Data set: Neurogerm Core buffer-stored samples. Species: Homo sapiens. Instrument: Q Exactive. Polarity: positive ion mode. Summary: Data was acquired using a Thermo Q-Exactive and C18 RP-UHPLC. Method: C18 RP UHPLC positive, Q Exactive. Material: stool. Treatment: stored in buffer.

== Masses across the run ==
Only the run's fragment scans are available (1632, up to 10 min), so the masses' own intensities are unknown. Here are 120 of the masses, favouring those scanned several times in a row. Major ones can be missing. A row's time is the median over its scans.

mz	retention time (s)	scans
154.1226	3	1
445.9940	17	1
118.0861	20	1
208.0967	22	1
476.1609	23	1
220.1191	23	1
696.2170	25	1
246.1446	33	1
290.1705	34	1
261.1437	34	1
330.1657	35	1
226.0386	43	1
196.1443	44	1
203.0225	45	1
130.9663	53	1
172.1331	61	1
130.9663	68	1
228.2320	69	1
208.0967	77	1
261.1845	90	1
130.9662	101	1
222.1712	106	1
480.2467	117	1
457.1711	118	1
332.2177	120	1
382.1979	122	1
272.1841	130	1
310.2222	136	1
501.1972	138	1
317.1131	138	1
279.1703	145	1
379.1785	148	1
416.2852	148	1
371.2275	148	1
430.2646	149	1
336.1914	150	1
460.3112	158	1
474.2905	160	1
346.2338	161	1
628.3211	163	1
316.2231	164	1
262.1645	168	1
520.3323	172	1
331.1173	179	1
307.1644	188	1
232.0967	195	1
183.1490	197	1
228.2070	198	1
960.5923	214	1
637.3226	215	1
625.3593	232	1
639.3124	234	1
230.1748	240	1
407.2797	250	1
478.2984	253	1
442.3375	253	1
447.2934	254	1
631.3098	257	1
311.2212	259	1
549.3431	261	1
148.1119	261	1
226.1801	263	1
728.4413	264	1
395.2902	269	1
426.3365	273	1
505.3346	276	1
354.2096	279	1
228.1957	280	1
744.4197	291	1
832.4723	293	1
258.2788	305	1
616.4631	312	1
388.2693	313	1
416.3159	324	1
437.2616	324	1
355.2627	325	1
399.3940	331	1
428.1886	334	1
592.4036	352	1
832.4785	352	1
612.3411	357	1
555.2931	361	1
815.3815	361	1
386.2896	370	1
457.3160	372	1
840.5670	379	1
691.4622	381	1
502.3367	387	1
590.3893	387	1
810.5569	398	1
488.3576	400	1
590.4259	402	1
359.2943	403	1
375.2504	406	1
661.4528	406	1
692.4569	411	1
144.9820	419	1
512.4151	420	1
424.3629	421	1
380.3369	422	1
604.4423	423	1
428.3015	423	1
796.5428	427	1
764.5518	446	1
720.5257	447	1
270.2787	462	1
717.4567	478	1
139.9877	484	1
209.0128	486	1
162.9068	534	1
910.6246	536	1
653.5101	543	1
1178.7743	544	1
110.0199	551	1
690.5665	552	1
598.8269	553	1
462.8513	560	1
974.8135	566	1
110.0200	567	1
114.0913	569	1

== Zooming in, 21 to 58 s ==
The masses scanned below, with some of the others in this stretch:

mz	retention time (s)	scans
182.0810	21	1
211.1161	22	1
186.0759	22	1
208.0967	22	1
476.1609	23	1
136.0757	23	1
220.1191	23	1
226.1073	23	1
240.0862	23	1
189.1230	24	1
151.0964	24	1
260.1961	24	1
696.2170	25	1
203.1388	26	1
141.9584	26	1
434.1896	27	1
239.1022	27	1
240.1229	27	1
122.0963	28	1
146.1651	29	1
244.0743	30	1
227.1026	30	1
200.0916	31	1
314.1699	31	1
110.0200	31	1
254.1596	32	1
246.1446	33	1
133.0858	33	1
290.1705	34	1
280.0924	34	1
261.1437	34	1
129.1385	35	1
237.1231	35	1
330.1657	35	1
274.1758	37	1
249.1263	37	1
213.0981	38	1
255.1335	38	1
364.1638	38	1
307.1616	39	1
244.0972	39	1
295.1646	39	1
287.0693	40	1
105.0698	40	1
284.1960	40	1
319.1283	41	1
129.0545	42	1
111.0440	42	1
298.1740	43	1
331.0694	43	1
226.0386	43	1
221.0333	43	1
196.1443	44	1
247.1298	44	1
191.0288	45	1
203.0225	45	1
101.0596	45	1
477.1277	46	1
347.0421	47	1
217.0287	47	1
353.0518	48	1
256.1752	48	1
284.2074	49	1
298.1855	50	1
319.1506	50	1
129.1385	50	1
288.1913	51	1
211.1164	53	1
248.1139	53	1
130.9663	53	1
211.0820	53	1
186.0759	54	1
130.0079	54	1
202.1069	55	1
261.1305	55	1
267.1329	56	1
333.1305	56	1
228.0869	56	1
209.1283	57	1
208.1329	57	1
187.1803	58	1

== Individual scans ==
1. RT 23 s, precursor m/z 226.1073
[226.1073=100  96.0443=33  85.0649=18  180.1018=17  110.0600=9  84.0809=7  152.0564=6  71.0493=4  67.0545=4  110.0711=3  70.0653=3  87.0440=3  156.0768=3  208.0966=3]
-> Composition C11H16NO4+; not identified further. (p = 0.99).
Annotated peaks:
- 226.1073 = C11H16NO4+ (precursor)
- 208.0966 = C11H14NO3+ (loss of H2O)
- 180.1018 = C10H14NO2+ (loss of CH2O2)
- 110.0600 = C6H8NO+ (loss of C5H8O3)
- 96.0443 = C5H6NO+ (loss of C6H10O3)
- 87.0440 = C4H7O2+ (loss of C7H9NO2)
- 85.0649 = C5H9O+ (loss of C6H7NO3)
- 84.0809 = C5H10N+ (loss of C6H6O4)
- 71.0493 = C4H7O+ (loss of C7H9NO3)
- 70.0653 = C4H8N+ (loss of C7H8O4)
- 67.0545 = C5H7+ (loss of C6H9NO4)
Chance of each structure for C11H15NO4 [M+H]+:
- 11% O=C(O)C1CCCN1Cc1ccc(CO)o1
- 89% not listed

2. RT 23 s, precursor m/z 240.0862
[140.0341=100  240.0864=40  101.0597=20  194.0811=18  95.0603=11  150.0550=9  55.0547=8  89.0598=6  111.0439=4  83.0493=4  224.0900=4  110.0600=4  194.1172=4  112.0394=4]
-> Ion C11H14NO5+, likely [M+H]+ of C11H13NO5; structure open. (p = 0.95).
Annotated peaks:
- 240.0864 = C11H14NO5+ (precursor)
- 194.0811 = C10H12NO3+ (loss of CH2O2)
- 150.0550 = C8H8NO2+ (loss of C3H6O3)
- 140.0341 = C6H6NO3+ (loss of C5H8O2)
- 111.0439 = C6H7O2+ (loss of C5H7NO3)
- 101.0597 = C5H9O2+ (loss of C6H5NO3)
- 89.0598 = C4H9O2+ (loss of C7H5NO3)
- 83.0493 = C5H7O+ (loss of C6H7NO4)
- 55.0547 = C4H7+ (loss of C7H7NO5)

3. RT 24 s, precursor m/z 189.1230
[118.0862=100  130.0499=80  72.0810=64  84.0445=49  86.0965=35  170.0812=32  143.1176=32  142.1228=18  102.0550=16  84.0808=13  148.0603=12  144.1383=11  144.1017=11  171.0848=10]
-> Ion C8H17N2O3+, likely [M+H]+ of C8H16N2O3; structure open. (p = 0.95).
Annotated peaks:
- 144.1017 = C7H14NO2+ (loss of CH3NO)
- 143.1176 = C7H15N2O+ (loss of CH2O2)
- 130.0499 = C5H8NO3+ (loss of C3H9N)
- 118.0862 = C5H12NO2+ (loss of C3H5NO)
- 102.0550 = C4H8NO2+ (loss of C4H9NO)
- 86.0965 = C5H12N+ (loss of C3H5NO3)
- 84.0808 = C5H10N+ (loss of C3H7NO3)
- 84.0445 = C4H6NO+ (loss of C4H11NO2)
- 72.0810 = C4H10N+ (loss of C4H7NO3)
Chance of each structure for C8H16N2O3 [M+H]+:
- 14% Ala-Val, CC(N)C(=O)NC(C(=O)O)C(C)C
- 4% 2-(3-aminopropanoylamino)-3-methylbutanoic acid, CC(C)C(NC(=O)CCN)C(=O)O
- 82% not listed

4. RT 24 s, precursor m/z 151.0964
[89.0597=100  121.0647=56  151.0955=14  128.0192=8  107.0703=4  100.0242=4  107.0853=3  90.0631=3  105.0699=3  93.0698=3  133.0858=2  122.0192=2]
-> Ion C6H15O4+, likely [M+H]+ of C6H14O4; structure open. (p = 0.95).
Annotated peaks:
- 151.0955 = C6H15O4+ (precursor)
- 107.0703 = C4H11O3+ (loss of C2H4O)
- 89.0597 = C4H9O2+ (loss of C2H6O2)
Chance of each structure for C6H14O4 [M+H]+:
- 52% Triethylene glycol, OCCOCCOCCO
- 48% not listed

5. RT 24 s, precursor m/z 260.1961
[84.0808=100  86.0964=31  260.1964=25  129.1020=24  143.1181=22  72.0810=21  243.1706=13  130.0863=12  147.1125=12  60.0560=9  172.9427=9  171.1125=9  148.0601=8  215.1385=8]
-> Ion C12H26N3O3+, likely [M+H]+ of C12H25N3O3; structure open. (p = 0.92). Class: Carboxylic acids and derivatives.
Annotated peaks:
- 260.1964 = C12H26N3O3+ (precursor)
- 243.1706 = C12H23N2O3+ (loss of NH3)
- 215.1385 = C10H19N2O3+ (loss of C2H7N)
- 171.1125 = C8H15N2O2+ (loss of C4H11NO)
- 147.1125 = C6H15N2O2+ (loss of C6H11NO)
- 143.1181 = C7H15N2O+ (loss of C5H11NO2)
- 130.0863 = C6H12NO2+ (loss of C6H14N2O)
- 129.1020 = C6H13N2O+ (loss of C6H13NO2)
- 86.0964 = C5H12N+ (loss of C7H14N2O3)
- 84.0808 = C5H10N+ (loss of C7H16N2O3)
- 72.0810 = C4H10N+ (loss of C8H16N2O3)

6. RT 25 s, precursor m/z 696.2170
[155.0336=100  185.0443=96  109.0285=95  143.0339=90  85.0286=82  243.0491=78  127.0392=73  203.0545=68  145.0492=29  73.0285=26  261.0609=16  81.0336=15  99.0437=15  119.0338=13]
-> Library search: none. Formula: undetermined. By mass alone: 143.0339 C6H7O4+, 127.0392 C6H7O3+, 119.0338 C4H7O4+, 109.0285 C6H5O2+, 99.0437 C5H7O2+, 85.0286 C4H5O2+, 81.0336 C5H5O+, 73.0285 C3H5O2+.

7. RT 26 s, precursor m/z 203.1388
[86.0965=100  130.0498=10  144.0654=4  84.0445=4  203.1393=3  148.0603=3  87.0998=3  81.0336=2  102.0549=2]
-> Composition C9H19N2O3+; not identified further. (p = 1.00).
Annotated peaks:
- 203.1393 = C9H19N2O3+ (precursor)
- 130.0498 = C5H8NO3+ (loss of C4H11N)
- 86.0965 = C5H12N+ (loss of C4H7NO3)

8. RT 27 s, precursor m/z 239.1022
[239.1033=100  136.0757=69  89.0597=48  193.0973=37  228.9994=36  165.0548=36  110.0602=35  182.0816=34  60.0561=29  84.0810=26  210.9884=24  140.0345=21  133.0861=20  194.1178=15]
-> Tentatively Gly-Tyr, NCC(=O)NC(Cc1ccc(O)cc1)C(=O)O or a related isomer (C11H14N2O4, [M+H]+). (p = 0.63).
Annotated peaks:
- 239.1033 = C11H15N2O4+ (precursor)
- 193.0973 = C10H13N2O2+ (loss of CH2O2)
- 182.0816 = C9H12NO3+ (loss of C2H3NO)
- 165.0548 = C9H9O3+ (loss of C2H6N2O)
- 140.0345 = C6H6NO3+ (loss of C5H9NO)
- 136.0757 = C8H10NO+ (loss of C3H5NO3)
- 110.0602 = C6H8NO+ (loss of C5H7NO3)
- 89.0597 = C4H9O2+ (loss of C7H6N2O2)
- 84.0810 = C5H10N+ (loss of C6H5NO4)

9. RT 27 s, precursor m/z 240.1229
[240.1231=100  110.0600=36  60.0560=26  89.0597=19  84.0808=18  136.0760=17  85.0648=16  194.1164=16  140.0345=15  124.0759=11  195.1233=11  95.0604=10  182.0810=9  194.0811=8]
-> Composition C12H18NO4+; not identified further. (p = 0.96).
Annotated peaks:
- 240.1231 = C12H18NO4+ (precursor)
- 194.0811 = C10H12NO3+ (loss of C2H6O)
- 182.0810 = C9H12NO3+ (loss of C3H6O)
- 140.0345 = C6H6NO3+ (loss of C6H12O)
- 136.0760 = C8H10NO+ (loss of C4H8O3)
- 124.0759 = C7H10NO+ (loss of C5H8O3)
- 110.0600 = C6H8NO+ (loss of C6H10O3)
- 89.0597 = C4H9O2+ (loss of C8H9NO2)
- 85.0648 = C5H9O+ (loss of C7H9NO3)
- 84.0808 = C5H10N+ (loss of C7H8O4)

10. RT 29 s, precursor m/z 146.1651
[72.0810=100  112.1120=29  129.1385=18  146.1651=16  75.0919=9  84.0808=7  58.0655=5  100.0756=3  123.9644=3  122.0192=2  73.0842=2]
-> Putatively spermidine (C7H19N3, [M+H]+): NCCCCNCCCN.
Annotated peaks:
- 146.1651 = C7H20N3+ (precursor)
- 129.1385 = C7H17N2+ (loss of NH3)
- 75.0919 = C3H11N2+ (loss of C4H9N)
- 72.0810 = C4H10N+ (piece *CCCCN)
- 58.0655 = C3H8N+ (loss of C4H12N2)

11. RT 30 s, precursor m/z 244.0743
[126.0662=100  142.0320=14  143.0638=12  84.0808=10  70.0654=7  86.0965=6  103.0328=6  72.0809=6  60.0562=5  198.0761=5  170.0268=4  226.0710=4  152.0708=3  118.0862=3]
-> Tentative composition C9H14N3O3S+. (p = 0.58).
Annotated peaks:
- 170.0268 = C7H8NO2S+ (loss of C2H6N2O)
- 143.0638 = C6H11N2S+ (loss of C3H3NO3)
- 142.0320 = C6H8NOS+ (loss of C3H6N2O2)
- 126.0662 = C5H8N3O+ (loss of C4H6O2S)
- 103.0328 = C3H7N2S+ (loss of C6H7NO3)
- 86.0965 = C5H12N+ (loss of C4H2N2O3S)
- 84.0808 = C5H10N+ (loss of C4H4N2O3S)
- 72.0809 = C4H10N+ (loss of C5H4N2O3S)
- 70.0654 = C4H8N+ (loss of C5H6N2O3S)
Chance of each structure for C9H13N3O3S [M+H]+:
- 38% Cc1cn(C2CSC(CO)O2)c(=O)nc1N
- 62% not listed

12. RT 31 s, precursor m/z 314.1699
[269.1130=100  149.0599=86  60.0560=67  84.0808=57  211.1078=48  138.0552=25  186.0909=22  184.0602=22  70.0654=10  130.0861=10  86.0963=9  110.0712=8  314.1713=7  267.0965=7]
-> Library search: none. Formula: undetermined. Precursor loses C2H7N to 269.1130. By mass alone: 138.0552 C7H8NO2+, 130.0861 C6H12NO2+, 110.0712 C5H8N3+, 86.0963 C5H12N+, 84.0808 C5H10N+, 70.0654 C4H8N+. Possible markers: 84.0808 (lysine or pipecolate immonium).

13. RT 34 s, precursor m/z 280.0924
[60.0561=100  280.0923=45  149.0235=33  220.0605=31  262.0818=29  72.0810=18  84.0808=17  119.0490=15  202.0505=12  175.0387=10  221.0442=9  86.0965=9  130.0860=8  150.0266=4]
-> Ion C12H14N3O5+, likely [M+H]+ of C12H13N3O5; structure open. (p = 0.92).
Annotated peaks:
- 280.0923 = C12H14N3O5+ (precursor)
- 262.0818 = C12H12N3O4+ (loss of H2O)
- 221.0442 = C11H9O5+ (loss of CH5N3)
- 220.0605 = C11H10NO4+ (loss of CH4N2O)
- 202.0505 = C11H8NO3+ (loss of CH6N2O2)
- 175.0387 = C10H7O3+ (loss of C2H7N3O2)
- 149.0235 = C8H5O3+ (loss of C4H9N3O2)
- 119.0490 = C8H7O+ (loss of C4H7N3O4)
- 84.0808 = C5H10N+ (loss of C7H4N2O5)
- 72.0810 = C4H10N+

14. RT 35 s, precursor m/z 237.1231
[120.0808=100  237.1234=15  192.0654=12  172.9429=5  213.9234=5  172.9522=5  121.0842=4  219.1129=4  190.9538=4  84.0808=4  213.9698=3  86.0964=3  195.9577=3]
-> Ion C12H17N2O3+, likely [M+H]+ of C12H16N2O3; structure open. (p = 0.95).
Annotated peaks:
- 237.1234 = C12H17N2O3+ (precursor)
- 219.1129 = C12H15N2O2+ (loss of H2O)
- 192.0654 = C10H10NO3+ (loss of C2H7N)
- 120.0808 = C8H10N+ (loss of C4H7NO3)

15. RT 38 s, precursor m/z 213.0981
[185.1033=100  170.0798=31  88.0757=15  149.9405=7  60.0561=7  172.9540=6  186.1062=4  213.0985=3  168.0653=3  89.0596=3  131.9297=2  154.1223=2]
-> Tentatively CN(C=O)c1c(N)n(C)c(=O)n(C)c1=O (C8H12N4O3, [M+H]+). (p = 0.69).
Annotated peaks:
- 213.0985 = C8H13N4O3+ (precursor)
- 185.1033 = C7H13N4O2+ (loss of CO)
- 170.0798 = C6H10N4O2+•
- 88.0757 = C4H10NO+ (loss of C4H3N3O2)
Chance of each structure for C8H12N4O3 [M+H]+:
- 69% CN(C=O)c1c(N)n(C)c(=O)n(C)c1=O
- 31% not listed

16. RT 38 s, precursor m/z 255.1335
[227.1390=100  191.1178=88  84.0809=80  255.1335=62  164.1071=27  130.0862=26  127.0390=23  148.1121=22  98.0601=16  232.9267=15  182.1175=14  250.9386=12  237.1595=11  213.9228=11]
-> Composition C12H19N2O4+; not identified further. (p = 0.96). Class: Carboxylic acids and derivatives.
Annotated peaks:
- 255.1335 = C12H19N2O4+ (precursor)
- 227.1390 = C11H19N2O3+ (loss of CO)
- 191.1178 = C11H15N2O+ (loss of CH2O2 + H2O)
- 182.1175 = C10H16NO2+ (loss of C2H3NO2)
- 164.1071 = C10H14NO+ (loss of C2H5NO3)
- 148.1121 = C10H14N+ (loss of C2H5NO4)
- 130.0862 = C6H12NO2+ (loss of C6H7NO2)
- 127.0390 = C6H7O3+ (loss of C6H12N2O)
- 98.0601 = C5H8NO+ (loss of C7H11NO3)
- 84.0809 = C5H10N+ (loss of C7H9NO4)

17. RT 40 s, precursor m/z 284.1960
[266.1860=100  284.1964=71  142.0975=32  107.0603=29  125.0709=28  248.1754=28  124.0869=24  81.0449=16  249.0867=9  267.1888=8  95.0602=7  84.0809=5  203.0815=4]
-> Ion C14H26N3O3+, likely [M+H]+ of C14H25N3O3; structure open. (p = 0.98).
Annotated peaks:
- 284.1964 = C14H26N3O3+ (precursor)
- 266.1860 = C14H24N3O2+ (loss of H2O)
- 248.1754 = C14H22N3O+ (loss of 2 H2O)
- 142.0975 = C6H12N3O+ (loss of C8H14O2)
- 125.0709 = C6H9N2O+ (loss of C8H17NO2)
- 124.0869 = C6H10N3+ (loss of C8H16O3)
- 107.0603 = C6H7N2+ (loss of C8H19NO3)
- 95.0602 = C5H7N2+ (loss of C9H19NO3)
- 84.0809 = C5H10N+
- 81.0449 = C4H5N2+
Chance of each structure for C14H25N3O3 [M+H]+:
- 7% CCCCCC(O)CC(=O)NC(CO)Cc1cnc[nH]1 (in silico)
- 3% CCC(O)CCCCC(=O)NC(CO)Cc1cnc[nH]1 (in silico)
- 3% O=C(CCCCCCCO)NC(CO)Cc1cnc[nH]1 (in silico)
- 87% not listed

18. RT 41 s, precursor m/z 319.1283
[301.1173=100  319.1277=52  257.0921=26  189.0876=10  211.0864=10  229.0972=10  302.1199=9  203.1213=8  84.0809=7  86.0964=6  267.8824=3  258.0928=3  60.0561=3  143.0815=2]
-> Tentative composition C16H19N2O5+. Another ion of the same compound would help confirm this. (p = 0.58).
Annotated peaks:
- 319.1277 = C16H19N2O5+ (precursor)
- 301.1173 = C16H17N2O4+ (loss of H2O)
- 257.0921 = C14H13N2O3+ (loss of C2H6O2)
- 229.0972 = C13H13N2O2+ (loss of C3H6O3)
- 211.0864 = C13H11N2O+ (loss of C3H8O4)
- 189.0876 = C7H13N2O4+ (loss of C9H6O)
- 86.0964 = C5H12N+
- 84.0809 = C5H10N+

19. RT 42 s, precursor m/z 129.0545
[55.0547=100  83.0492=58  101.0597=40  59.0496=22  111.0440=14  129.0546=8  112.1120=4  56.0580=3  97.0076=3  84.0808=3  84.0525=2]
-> Composition C6H9O3+; not identified further. (p = 1.00).
Annotated peaks:
- 129.0546 = C6H9O3+ (precursor)
- 111.0440 = C6H7O2+ (loss of H2O)
- 101.0597 = C5H9O2+ (loss of CO)
- 83.0492 = C5H7O+ (loss of CH2O2)
- 59.0496 = C3H7O+ (loss of C3H2O2)
- 55.0547 = C4H7+ (loss of C2H2O3)

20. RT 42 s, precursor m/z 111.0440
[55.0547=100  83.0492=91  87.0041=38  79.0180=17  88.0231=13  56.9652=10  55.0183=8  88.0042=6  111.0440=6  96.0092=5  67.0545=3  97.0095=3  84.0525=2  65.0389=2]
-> Composition C6H7O2+; not identified further. (p = 0.98).
Annotated peaks:
- 111.0440 = C6H7O2+ (precursor)
- 83.0492 = C5H7O+ (loss of CO)
- 79.0180 = C5H3O+ (loss of CH4O)
- 55.0547 = C4H7+ (loss of C2O2)
- 55.0183 = C3H3O+ (loss of C3H4O)
Chance of each structure:
- 20% 4-hydroxy-3-methoxycyclopent-2-en-1-one, COC1=CC(=O)CC1O as [M+H-H2O]+
- 7% Hydroquinone, Oc1ccc(O)cc1 as [M+H]+
- 73% not listed

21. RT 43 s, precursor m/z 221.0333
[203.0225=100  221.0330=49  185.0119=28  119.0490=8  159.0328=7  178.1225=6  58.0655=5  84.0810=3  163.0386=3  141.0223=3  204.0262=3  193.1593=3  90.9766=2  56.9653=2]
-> Likely metal adduct ion. (p = 0.81)

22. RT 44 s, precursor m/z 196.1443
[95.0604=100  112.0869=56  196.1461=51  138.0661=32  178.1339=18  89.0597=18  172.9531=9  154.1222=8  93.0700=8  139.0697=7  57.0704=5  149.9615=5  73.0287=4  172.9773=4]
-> C10H17N3O, [M+H]+: CCCCC(=O)NCCc1c[nH]cn1 or an isomer (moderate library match).
Annotated peaks:
- 196.1461 = C10H18N3O+ (precursor)
- 178.1339 = C10H16N3+ (loss of H2O)
- 112.0869 = C5H10N3+ (loss of C5H8O)
- 95.0604 = C5H7N2+ (loss of C5H11NO)
- 57.0704 = C4H9+ (loss of C6H9N3O)

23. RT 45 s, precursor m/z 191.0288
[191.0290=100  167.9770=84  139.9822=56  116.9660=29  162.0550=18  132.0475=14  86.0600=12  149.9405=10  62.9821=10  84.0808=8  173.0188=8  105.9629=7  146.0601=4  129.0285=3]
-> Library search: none. Formula: undetermined.

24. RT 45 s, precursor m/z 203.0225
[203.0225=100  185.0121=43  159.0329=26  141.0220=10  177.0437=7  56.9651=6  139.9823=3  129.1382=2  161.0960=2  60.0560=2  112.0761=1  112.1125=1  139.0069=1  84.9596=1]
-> Probably not a sample metabolite as such: calcium adduct ion, CaC6H11O5+. (p = 0.80)

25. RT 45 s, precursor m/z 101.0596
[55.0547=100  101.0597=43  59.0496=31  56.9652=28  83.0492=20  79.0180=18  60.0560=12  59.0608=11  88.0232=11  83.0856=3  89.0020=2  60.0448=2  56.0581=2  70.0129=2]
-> Composition C5H9O2+; not identified further. Possibly formed in the source. (p = 0.97).
Annotated peaks:
- 101.0597 = C5H9O2+ (precursor)
- 83.0492 = C5H7O+ (loss of H2O)
- 59.0496 = C3H7O+ (loss of C2H2O)
- 55.0547 = C4H7+ (loss of CH2O2)

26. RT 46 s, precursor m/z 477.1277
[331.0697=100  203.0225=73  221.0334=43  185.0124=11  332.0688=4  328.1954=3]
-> Likely metal adduct ion. (p = 0.73)

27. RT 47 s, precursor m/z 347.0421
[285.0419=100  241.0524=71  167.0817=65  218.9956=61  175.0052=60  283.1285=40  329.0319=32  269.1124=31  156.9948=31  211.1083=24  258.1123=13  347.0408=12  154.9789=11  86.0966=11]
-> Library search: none. Formula: undetermined. Precursor loses H2O to 329.0319. By mass alone: 86.0966 C5H12N+.

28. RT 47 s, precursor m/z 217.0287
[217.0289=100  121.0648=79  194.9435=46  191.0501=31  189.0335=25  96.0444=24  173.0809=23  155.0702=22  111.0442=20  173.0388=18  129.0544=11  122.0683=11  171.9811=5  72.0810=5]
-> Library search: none. Formula: undetermined. Precursor loses CO to 189.0335, CO2 to 173.0388. By mass alone: 129.0544 C6H9O3+, 111.0442 C6H7O2+, 96.0444 C5H6NO+.

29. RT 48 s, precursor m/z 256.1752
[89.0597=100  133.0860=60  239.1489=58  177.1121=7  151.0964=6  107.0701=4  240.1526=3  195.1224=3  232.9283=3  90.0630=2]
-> pentaethylene glycol, OCCOCCOCCOCCOCCO; C10H22O6, [M+NH4]+. No standard was run. (p = 0.91).
Annotated peaks:
- 239.1489 = C10H23O6+ (loss of NH3)
- 177.1121 = C8H17O4+ (piece *CCOCCOCCOCCO)
- 151.0964 = C6H15O4+ (piece *OCCOCCOCCO)
- 133.0860 = C6H13O3+ (piece *CCOCCOCCO)
- 89.0597 = C4H9O2+ (piece *CCOCCO)
Chance of each structure for C10H22O6 [M+NH4]+:
- 91% pentaethylene glycol, OCCOCCOCCOCCOCCO
- 9% not listed

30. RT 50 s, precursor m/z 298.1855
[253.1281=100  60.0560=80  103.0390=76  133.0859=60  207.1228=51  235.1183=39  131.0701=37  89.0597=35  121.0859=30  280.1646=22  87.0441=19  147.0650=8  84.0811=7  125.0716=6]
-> Ion C12H28NO7+, likely [M+NH4]+ of C12H24O7; structure open. (p = 0.95).
Annotated peaks:
- 253.1281 = C10H21O7+ (loss of C2H7N)
- 235.1183 = C10H19O6+
- 207.1228 = C9H19O5+ (loss of C3H9NO2)
- 147.0650 = C6H11O4+
- 133.0859 = C6H13O3+ (loss of C6H15NO4)
- 131.0701 = C6H11O3+
- 121.0859 = C5H13O3+ (loss of C7H15NO4)
- 103.0390 = C4H7O3+
- 89.0597 = C4H9O2+
- 87.0441 = C4H7O2+
Chance of each structure for C12H24O7 [M+NH4]+:
- 48% CCOC(=O)COCCOCCOCCOCCO
- 52% not listed

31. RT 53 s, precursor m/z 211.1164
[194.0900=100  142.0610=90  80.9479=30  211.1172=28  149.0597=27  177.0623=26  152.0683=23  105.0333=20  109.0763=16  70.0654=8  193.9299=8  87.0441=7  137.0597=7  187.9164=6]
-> Tentative composition C7H16N4NaO2+. (p = 0.68).
Annotated peaks:
- 211.1172 = C7H16N4NaO2+ (precursor)
- 194.0900 = C7H13N3NaO2+ (loss of NH3)
- 152.0683 = C6H11NNaO2+ (loss of CH5N3)
- 142.0610 = C5H8N3O2+
- 109.0763 = C6H9N2+
- 87.0441 = C4H7O2+ (loss of C3H9N4Na)
- 70.0654 = C4H8N+ (loss of C3H8N3NaO2)

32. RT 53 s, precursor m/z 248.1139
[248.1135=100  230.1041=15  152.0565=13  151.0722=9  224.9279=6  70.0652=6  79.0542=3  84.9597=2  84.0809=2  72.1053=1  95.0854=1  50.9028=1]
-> Ion C11H14N5O2+, likely [M+H]+ of C11H13N5O2; structure open. (p = 0.74).
Annotated peaks:
- 248.1135 = C11H14N5O2+ (precursor)
- 230.1041 = C11H12N5O+ (loss of H2O)
- 152.0565 = C5H6N5O+ (loss of C6H8O)
- 95.0854 = C7H11+ (loss of C4H3N5O2)
- 84.0809 = C5H10N+ (loss of C6H4N4O2)
- 79.0542 = C6H7+ (loss of C5H7N5O2)
- 70.0652 = C4H8N+ (loss of C7H6N4O2)
Chance of each structure:
- 44% Nc1nc2c(ncn2C2C=CC(CO)C2)c(=O)[nH]1 as [M+H]+
- 5% Nc1nc2c(ncn2C2CC=C(CO)C2)c(=O)[nH]1 as [M+H]+
- 4% Nc1nc2c(ncn2C2CC23CC3CO)c(=O)[nH]1 as [M+H]+
- 4% Nc1nc2c(ncn2C2CC=CC2CO)c(=O)[nH]1 as [M+H]+
- 4% Lobucavir, Nc1nc2c(ncn2C2CC(CO)C2CO)c(=O)[nH]1 as [M+H-H2O]+
- 39% not listed

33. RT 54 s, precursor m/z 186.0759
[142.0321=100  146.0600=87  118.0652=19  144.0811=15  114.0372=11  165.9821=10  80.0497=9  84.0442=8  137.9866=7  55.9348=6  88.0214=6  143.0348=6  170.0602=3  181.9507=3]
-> Tentative composition C8H12NO4+. Much of the strong signal is not assigned to this ion.

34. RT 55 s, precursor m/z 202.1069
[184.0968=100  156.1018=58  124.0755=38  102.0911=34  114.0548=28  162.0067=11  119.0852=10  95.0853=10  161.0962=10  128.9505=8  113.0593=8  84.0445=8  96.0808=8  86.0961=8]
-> Composition C9H16NO4+; not identified further. (p = 0.98).
Annotated peaks:
- 184.0968 = C9H14NO3+ (loss of H2O)
- 156.1018 = C8H14NO2+ (loss of CH2O2)
- 124.0755 = C7H10NO+ (loss of C2H6O3)
- 114.0548 = C5H8NO2+ (loss of C4H8O2)
- 113.0593 = C6H9O2+ (loss of C3H7NO2)
- 102.0911 = C5H12NO+ (loss of C4H4O3)
- 96.0808 = C6H10N+ (loss of C3H6O4)
- 95.0853 = C7H11+ (loss of C2H5NO4)
- 86.0961 = C5H12N+ (loss of C4H4O4)
- 84.0445 = C4H6NO+ (loss of C5H10O3)

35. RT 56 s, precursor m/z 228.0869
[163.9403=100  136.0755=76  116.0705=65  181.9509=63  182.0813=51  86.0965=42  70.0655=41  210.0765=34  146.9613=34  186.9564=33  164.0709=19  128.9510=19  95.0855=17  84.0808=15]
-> Tentative composition C10H14NO5+. (p = 0.59).
Annotated peaks:
- 210.0765 = C10H12NO4+ (loss of H2O)
- 182.0813 = C9H12NO3+ (loss of CH2O2)
- 164.0709 = C9H10NO2+ (loss of CH2O2 + H2O)
- 136.0755 = C8H10NO+ (loss of C2H4O4)
- 116.0705 = C5H10NO2+ (loss of C5H4O3)
- 95.0855 = C7H11+ (loss of C3H3NO5)
- 84.0808 = C5H10N+ (loss of C5H4O5)
- 70.0655 = C4H8N+ (loss of C6H6O5)

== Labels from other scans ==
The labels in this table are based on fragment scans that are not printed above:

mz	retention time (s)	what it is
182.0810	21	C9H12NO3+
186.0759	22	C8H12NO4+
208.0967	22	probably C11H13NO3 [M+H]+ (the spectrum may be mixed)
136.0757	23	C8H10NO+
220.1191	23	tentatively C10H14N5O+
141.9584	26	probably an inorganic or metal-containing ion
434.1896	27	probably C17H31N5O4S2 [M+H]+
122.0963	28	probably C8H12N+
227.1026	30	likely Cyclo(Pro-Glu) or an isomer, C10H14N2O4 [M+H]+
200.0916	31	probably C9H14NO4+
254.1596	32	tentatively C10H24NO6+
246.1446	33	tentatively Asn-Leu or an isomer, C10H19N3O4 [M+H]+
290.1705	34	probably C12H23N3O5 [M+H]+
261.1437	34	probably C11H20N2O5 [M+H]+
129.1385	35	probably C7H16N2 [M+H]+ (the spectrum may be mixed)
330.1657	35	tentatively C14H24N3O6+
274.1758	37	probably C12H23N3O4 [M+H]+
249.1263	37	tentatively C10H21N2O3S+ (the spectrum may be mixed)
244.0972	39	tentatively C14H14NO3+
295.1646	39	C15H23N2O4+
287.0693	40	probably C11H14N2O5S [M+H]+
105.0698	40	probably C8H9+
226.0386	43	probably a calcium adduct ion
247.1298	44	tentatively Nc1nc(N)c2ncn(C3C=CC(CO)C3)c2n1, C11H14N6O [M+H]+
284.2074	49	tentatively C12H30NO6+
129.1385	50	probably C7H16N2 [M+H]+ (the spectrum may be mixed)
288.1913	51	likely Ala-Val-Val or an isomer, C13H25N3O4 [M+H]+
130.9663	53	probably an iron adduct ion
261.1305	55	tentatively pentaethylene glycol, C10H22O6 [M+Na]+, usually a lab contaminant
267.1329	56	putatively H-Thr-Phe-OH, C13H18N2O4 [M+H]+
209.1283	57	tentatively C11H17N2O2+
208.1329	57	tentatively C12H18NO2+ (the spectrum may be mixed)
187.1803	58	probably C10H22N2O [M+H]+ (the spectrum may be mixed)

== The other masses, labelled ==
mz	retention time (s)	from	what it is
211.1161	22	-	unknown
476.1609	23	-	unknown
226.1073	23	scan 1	C11H16NO4+
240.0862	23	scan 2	probably C11H13NO5 [M+H]+
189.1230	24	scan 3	probably C8H16N2O3 [M+H]+
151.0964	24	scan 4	probably C6H14O4 [M+H]+
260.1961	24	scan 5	probably C12H25N3O3 [M+H]+
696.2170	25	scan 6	unknown
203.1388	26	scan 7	C9H19N2O3+
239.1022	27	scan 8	tentatively Gly-Tyr or an isomer, C11H14N2O4 [M+H]+
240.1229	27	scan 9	C12H18NO4+
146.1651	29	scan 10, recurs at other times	putatively spermidine, C7H19N3 [M+H]+ (perhaps background, or a peak's tail)
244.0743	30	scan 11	tentatively C9H14N3O3S+
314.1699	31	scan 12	unknown
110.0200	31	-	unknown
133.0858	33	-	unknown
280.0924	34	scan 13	probably C12H13N3O5 [M+H]+
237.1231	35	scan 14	probably C12H16N2O3 [M+H]+
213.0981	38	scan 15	tentatively CN(C=O)c1c(N)n(C)c(=O)n(C)c1=O, C8H12N4O3 [M+H]+
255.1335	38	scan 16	C12H19N2O4+
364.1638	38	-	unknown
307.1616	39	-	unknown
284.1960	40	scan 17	probably C14H25N3O3 [M+H]+
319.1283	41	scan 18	tentatively C16H19N2O5+
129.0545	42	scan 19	C6H9O3+
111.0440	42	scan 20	C6H7O2+
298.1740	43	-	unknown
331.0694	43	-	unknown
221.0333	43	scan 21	probably a metal adduct ion
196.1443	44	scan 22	tentatively CCCCC(=O)NCCc1c[nH]cn1 or an isomer, C10H17N3O [M+H]+
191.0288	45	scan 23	unknown
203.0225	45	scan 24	probably a calcium adduct ion
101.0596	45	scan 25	C5H9O2+
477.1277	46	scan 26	probably a metal adduct ion
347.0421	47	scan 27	unknown
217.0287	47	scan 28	unknown
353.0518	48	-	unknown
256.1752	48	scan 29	pentaethylene glycol, C10H22O6 [M+NH4]+, usually a lab contaminant
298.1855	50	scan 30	probably C12H24O7 [M+NH4]+
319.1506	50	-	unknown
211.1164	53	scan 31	tentatively C7H16N4NaO2+
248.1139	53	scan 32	probably C11H13N5O2 [M+H]+
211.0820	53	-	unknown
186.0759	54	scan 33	tentatively C8H12NO4+ (the spectrum may be mixed)
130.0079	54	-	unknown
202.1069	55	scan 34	C9H16NO4+
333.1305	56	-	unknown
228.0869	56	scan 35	tentatively C10H14NO5+